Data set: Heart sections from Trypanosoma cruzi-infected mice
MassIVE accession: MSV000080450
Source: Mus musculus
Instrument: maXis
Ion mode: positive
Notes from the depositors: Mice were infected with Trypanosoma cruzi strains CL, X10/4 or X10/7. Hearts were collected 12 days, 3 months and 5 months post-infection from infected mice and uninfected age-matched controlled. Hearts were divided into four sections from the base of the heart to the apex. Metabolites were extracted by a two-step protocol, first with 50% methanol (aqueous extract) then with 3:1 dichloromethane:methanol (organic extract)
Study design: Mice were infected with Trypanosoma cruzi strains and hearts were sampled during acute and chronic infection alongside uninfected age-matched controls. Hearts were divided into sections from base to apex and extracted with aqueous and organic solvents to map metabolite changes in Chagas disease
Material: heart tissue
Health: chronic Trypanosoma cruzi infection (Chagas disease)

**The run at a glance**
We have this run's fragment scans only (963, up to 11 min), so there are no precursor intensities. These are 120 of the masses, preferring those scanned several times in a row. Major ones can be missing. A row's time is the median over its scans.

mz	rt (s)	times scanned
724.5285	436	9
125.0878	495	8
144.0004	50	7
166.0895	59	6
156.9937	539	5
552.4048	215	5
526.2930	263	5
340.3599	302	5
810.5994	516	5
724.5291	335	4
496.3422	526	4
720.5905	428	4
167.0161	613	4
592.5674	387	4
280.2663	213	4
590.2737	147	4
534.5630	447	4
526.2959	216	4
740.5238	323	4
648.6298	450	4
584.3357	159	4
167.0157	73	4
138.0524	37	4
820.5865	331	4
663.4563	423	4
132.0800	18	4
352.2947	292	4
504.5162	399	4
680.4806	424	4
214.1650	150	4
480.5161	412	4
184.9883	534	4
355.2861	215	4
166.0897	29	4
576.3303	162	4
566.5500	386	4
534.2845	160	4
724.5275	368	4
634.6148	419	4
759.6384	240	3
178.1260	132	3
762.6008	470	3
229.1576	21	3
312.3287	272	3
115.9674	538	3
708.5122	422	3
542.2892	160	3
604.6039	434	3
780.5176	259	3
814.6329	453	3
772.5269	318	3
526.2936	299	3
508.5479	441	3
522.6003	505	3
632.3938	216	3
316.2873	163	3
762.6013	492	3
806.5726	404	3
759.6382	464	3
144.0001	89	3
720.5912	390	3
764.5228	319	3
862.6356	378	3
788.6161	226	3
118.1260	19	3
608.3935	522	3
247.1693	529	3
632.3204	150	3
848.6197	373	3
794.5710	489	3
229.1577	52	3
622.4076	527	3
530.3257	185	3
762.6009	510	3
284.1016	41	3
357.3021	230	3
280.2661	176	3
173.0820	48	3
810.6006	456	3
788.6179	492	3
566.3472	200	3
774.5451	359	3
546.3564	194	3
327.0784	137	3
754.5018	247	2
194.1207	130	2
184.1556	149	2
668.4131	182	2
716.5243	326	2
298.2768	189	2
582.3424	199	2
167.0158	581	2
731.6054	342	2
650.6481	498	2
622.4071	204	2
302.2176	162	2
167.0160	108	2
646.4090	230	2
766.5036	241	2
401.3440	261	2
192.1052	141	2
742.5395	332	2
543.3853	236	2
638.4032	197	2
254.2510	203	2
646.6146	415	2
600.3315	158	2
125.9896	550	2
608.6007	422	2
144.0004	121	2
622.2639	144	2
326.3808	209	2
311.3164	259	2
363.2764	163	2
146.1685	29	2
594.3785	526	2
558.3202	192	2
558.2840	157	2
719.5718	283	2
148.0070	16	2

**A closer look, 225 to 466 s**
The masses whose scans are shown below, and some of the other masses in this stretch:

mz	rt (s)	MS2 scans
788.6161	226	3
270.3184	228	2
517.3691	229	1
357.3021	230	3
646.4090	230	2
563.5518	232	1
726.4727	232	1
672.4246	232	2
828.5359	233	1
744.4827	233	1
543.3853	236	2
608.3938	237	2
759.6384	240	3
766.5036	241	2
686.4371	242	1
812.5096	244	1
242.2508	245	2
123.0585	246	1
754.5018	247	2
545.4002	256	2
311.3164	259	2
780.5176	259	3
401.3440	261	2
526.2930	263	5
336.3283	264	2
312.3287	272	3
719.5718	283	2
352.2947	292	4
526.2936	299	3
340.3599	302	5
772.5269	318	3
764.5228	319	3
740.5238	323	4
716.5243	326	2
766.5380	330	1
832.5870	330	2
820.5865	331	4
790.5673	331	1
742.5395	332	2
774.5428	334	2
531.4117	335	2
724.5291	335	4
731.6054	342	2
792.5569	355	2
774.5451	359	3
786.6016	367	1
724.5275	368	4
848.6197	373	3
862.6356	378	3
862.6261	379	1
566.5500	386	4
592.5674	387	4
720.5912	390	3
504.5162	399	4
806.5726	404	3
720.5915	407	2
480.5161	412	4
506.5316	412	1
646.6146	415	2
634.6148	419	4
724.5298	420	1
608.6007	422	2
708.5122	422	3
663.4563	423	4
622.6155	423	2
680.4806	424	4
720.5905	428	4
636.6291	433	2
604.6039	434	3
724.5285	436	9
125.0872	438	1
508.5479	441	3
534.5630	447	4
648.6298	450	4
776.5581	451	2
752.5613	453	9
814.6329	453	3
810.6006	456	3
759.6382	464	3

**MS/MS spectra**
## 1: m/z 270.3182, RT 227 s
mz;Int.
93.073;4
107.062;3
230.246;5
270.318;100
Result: Ion formula probably C18H40N+. A better scan would help confirm this.

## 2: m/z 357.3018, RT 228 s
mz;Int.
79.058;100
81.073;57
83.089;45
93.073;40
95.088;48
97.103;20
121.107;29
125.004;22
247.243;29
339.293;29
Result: Composition C21H41O4+; not identified further. A better scan would help confirm this. Some main peaks are unassigned, so the spectrum may be mixed.

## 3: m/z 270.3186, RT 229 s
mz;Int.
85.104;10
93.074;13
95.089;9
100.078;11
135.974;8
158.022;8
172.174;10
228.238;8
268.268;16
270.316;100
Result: Ion formula probably C18H40N+. A better scan would help confirm this.

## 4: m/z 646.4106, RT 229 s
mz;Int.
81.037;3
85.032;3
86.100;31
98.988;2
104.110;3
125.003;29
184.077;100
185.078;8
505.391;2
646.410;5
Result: Ion formula probably C33H61NO9P+.

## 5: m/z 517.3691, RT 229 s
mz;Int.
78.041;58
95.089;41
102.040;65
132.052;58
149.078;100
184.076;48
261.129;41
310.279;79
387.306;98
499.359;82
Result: Losses from the precursor: H2O to 499.359.

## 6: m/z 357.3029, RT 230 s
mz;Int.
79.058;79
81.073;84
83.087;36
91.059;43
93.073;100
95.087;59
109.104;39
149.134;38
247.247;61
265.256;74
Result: Ion formula probably C21H41O4+. Some main peaks are unassigned, so the spectrum may be mixed.

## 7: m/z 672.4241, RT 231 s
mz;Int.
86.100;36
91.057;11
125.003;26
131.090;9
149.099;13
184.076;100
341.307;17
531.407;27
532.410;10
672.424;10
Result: Ion formula probably C35H63NO9P+. Estimated probability 0.76. Likely class: Glycerophospholipids.
Peak assignments:
  341.307: C21H41O3+
  531.407: C33H55O5+
  672.424: C35H63NO9P+ (precursor)

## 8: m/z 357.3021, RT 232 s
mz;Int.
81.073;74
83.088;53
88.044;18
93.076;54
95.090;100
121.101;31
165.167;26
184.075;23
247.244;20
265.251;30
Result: Ion formula probably C21H41O4+. Some main peaks are unassigned, so the spectrum may be mixed.

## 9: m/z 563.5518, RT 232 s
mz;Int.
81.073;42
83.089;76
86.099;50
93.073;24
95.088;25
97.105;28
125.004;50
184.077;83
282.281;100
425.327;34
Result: The ion at 282.281 would be the monomer if this is a proton-bound dimer.

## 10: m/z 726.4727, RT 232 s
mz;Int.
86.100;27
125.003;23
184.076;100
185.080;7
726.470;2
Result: Ion formula probably C39H69NO9P+. Another ion of the same compound would help confirm this. Estimated probability 0.79.

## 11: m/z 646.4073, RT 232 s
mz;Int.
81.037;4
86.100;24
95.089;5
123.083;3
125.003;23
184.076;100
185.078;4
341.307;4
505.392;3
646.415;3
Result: Ion formula probably C33H61NO9P+. Estimated probability 0.66. Likely class: Glycerophospholipids.

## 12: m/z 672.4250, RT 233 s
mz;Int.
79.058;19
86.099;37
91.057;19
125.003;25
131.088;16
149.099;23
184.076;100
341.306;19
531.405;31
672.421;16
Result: Ion formula probably C35H63NO9P+. Estimated probability 0.76. Likely class: Glycerophospholipids.
Peak assignments:
  341.306: C21H41O3+
  531.405: C33H55O5+
  672.421: C35H63NO9P+ (precursor)

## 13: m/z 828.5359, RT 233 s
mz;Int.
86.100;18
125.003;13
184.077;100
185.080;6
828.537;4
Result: Ion formula probably C44H79NO11P+. Estimated probability 0.87. Likely class: Glycerophospholipids.

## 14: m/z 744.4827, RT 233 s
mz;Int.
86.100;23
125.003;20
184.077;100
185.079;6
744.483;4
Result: Likely the lipid PS 33:3 (C39H70NO10P, [M+H]+). Estimated probability 0.90.

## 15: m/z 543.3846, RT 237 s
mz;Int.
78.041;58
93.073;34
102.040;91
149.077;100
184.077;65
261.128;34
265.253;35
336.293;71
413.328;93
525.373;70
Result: Losses from the precursor: H2O to 525.373.

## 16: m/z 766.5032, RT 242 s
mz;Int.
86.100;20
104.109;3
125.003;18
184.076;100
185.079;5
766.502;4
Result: Tentatively the lipid PC 34:6;O (C42H72NO9P, [M+H]+). Estimated probability 0.67.

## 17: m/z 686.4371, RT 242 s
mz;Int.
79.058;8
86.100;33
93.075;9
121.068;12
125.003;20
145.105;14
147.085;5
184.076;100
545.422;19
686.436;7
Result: Ion formula probably C36H65NO9P+. Estimated probability 0.79. Likely class: Glycerophospholipids. A better scan would help confirm this.
Peak assignments:
  545.422: C34H57O5+
  686.436: C36H65NO9P+ (precursor)

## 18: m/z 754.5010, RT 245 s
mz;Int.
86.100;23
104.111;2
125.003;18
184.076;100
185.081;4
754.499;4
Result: Formula candidates: C41H73NO9P+, score 0.10.

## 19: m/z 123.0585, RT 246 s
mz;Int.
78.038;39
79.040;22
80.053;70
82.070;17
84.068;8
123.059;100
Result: Losses from the precursor: HNCO to 80.053, CH3NO to 78.038.

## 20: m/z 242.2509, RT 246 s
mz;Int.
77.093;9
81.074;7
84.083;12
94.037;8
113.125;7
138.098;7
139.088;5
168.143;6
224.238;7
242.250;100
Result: Ion formula probably C15H32NO+. A better scan would help confirm this.

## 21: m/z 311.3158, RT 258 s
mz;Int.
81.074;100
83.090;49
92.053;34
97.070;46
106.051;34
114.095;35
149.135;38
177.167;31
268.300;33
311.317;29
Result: Unassigned.

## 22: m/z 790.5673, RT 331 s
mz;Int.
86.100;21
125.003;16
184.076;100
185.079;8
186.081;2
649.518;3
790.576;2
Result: Lipid PC O-38:7 (C46H80NO7P, [M+H]+); chains and positions are not fixed. Estimated probability 0.94.

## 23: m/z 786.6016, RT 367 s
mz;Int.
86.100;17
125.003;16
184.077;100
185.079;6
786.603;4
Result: Composition C44H85NO8P+; not identified further. Estimated probability 1.00. Likely class: Glycerophospholipids.

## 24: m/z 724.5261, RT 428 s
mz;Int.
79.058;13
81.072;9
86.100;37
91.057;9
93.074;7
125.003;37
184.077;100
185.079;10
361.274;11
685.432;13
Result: Ion formula probably C41H75NO7P+.
Peak assignments:
  361.274: C23H37O3+

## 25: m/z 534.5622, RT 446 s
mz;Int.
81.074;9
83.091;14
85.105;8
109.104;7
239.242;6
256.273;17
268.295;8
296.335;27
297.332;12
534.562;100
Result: Ion formula probably C36H72NO+. A better scan would help confirm this.

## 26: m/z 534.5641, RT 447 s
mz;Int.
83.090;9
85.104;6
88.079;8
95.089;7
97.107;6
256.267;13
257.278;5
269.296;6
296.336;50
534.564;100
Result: Ion formula probably C36H72NO+. A better scan would help confirm this.

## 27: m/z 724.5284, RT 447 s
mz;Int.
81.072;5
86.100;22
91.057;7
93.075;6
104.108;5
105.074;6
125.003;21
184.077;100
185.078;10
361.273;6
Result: Ion formula probably C41H75NO7P+.
Peak assignments:
  104.108: C5H14NO+
  361.273: C23H37O3+

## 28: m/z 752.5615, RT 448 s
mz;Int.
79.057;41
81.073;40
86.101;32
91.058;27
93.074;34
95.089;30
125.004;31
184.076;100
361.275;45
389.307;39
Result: Composition C43H79NO7P+; not identified further. Some main peaks are unassigned, so the spectrum may be mixed.

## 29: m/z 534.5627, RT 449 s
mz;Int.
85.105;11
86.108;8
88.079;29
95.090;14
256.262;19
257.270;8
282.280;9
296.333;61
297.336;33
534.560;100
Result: C36H72NO+; most likely C36H71NO as [M+H]+. No structure assigned. A better scan would help confirm this. Estimated probability 0.83.
Structure candidates for C36H71NO [M+H]+, most likely first:
  CCCCCCCCC=CCCCCCCCCCCNC(=O)CCCCCCCCCCCCCCC (in silico) (13%)
  not listed (87%)
Peak assignments:
  256.262: C16H34NO+
  282.280: C18H36NO+
  296.333: C20H42N+
  534.560: C36H72NO+ (precursor)

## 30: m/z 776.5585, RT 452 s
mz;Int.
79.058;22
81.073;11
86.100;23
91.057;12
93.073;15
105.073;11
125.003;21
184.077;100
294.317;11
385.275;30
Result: Ion formula probably C45H79NO7P+. Estimated probability 0.86. Likely class: Glycerophospholipids. A better scan would help confirm this.
Peak assignments:
  294.317: C20H40N+

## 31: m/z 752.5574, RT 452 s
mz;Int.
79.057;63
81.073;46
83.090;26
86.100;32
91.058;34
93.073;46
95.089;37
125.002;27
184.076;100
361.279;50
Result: Composition C43H79NO7P+; not identified further. Some main peaks are unassigned, so the spectrum may be mixed.

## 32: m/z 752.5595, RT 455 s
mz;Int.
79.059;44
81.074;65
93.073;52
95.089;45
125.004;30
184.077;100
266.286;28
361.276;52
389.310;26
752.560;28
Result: Composition C43H79NO7P+; not identified further.

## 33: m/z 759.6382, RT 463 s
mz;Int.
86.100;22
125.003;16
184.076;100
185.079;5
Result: Likely the lipid SM 38:1;O2 (C43H87N2O6P, [M+H]+). A better scan would help confirm this. Estimated probability 0.86.

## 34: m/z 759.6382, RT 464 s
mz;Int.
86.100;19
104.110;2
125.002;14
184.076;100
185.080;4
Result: Likely the lipid SM 38:1;O2 (C43H87N2O6P, [M+H]+). A better scan would help confirm this. Estimated probability 0.86.

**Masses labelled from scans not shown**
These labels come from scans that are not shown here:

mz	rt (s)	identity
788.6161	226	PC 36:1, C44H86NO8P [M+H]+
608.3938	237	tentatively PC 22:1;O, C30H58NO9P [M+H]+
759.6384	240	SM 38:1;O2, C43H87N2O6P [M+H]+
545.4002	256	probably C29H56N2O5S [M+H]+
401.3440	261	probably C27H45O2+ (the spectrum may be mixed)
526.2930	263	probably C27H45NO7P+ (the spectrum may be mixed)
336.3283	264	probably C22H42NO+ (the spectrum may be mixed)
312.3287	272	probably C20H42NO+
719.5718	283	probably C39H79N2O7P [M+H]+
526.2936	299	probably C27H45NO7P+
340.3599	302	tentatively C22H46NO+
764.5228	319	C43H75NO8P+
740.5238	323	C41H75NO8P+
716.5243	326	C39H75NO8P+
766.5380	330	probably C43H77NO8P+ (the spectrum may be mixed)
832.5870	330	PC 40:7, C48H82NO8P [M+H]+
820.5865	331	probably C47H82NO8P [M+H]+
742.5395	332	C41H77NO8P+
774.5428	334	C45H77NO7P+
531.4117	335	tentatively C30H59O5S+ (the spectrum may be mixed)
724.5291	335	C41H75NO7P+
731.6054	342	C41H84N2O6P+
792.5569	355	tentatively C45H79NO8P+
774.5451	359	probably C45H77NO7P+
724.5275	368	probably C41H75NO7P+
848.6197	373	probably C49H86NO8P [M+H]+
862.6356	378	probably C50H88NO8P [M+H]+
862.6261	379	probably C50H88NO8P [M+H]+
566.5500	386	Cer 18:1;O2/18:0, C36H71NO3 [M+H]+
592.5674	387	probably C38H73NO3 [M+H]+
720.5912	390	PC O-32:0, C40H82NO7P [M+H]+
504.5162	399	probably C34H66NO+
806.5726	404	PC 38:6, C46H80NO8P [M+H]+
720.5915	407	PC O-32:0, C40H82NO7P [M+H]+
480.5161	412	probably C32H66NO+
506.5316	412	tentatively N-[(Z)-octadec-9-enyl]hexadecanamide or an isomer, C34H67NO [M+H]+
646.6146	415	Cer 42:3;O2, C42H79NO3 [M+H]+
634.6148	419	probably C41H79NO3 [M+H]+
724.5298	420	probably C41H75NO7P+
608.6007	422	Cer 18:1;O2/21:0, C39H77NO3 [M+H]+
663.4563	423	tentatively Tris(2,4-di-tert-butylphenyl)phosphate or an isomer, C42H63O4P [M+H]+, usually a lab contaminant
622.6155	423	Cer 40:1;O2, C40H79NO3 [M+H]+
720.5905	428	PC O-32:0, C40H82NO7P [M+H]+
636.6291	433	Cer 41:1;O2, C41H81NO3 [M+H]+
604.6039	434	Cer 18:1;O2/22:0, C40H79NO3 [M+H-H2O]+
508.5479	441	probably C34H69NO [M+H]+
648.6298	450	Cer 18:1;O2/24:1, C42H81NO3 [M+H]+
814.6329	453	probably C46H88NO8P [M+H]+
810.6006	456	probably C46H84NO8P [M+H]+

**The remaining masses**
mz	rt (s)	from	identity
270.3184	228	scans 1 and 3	tentatively C18H40N+
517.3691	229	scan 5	unassigned
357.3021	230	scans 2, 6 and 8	probably C21H41O4+ (the spectrum may be mixed)
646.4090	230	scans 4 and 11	tentatively C33H61NO9P+
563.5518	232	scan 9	unassigned
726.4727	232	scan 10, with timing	probably [M+H-H2O]+ of the molecule that gives 744.4827 (likely PS 33:3)
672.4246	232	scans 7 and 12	tentatively C35H63NO9P+
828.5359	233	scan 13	tentatively C44H79NO11P+
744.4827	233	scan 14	likely PS 33:3, C39H70NO10P [M+H]+
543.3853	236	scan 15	unassigned
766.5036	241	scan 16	tentatively PC 34:6;O, C42H72NO9P [M+H]+
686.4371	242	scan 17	tentatively C36H65NO9P+
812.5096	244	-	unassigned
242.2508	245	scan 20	tentatively C15H32NO+
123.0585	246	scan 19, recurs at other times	unassigned (perhaps background, or a peak's tail)
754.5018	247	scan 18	unassigned
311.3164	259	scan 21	unassigned
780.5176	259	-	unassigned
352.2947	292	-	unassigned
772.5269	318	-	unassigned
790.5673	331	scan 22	PC O-38:7, C46H80NO7P [M+H]+
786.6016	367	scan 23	C44H85NO8P+
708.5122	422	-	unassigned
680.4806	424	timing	probably [M+NH4]+ of the molecule that gives 663.4563 (tentatively Tris(2,4-di-tert-butylphenyl)phosphate or an isomer), usually a lab contaminant
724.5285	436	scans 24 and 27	tentatively C41H75NO7P+
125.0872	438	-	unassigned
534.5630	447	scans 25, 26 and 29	probably C36H71NO [M+H]+
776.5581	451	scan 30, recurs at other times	tentatively C45H79NO7P+ (perhaps background, or a peak's tail)
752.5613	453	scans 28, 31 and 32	probably C43H79NO7P+ (the spectrum may be mixed)
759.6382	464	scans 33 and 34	likely SM 38:1;O2, C43H87N2O6P [M+H]+

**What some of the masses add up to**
- At 233 s, 2 masses probably come from one molecule, likely PS 33:3 (C39H70NO10P): 744.4827 [M+H]+ and 726.4727 [M+H-H2O]+.
- At 423 s, 2 masses probably come from one molecule, tentatively Tris(2,4-di-tert-butylphenyl)phosphate or an isomer (C42H63O4P), usually a lab contaminant: 663.4563 [M+H]+ and 680.4806 [M+NH4]+.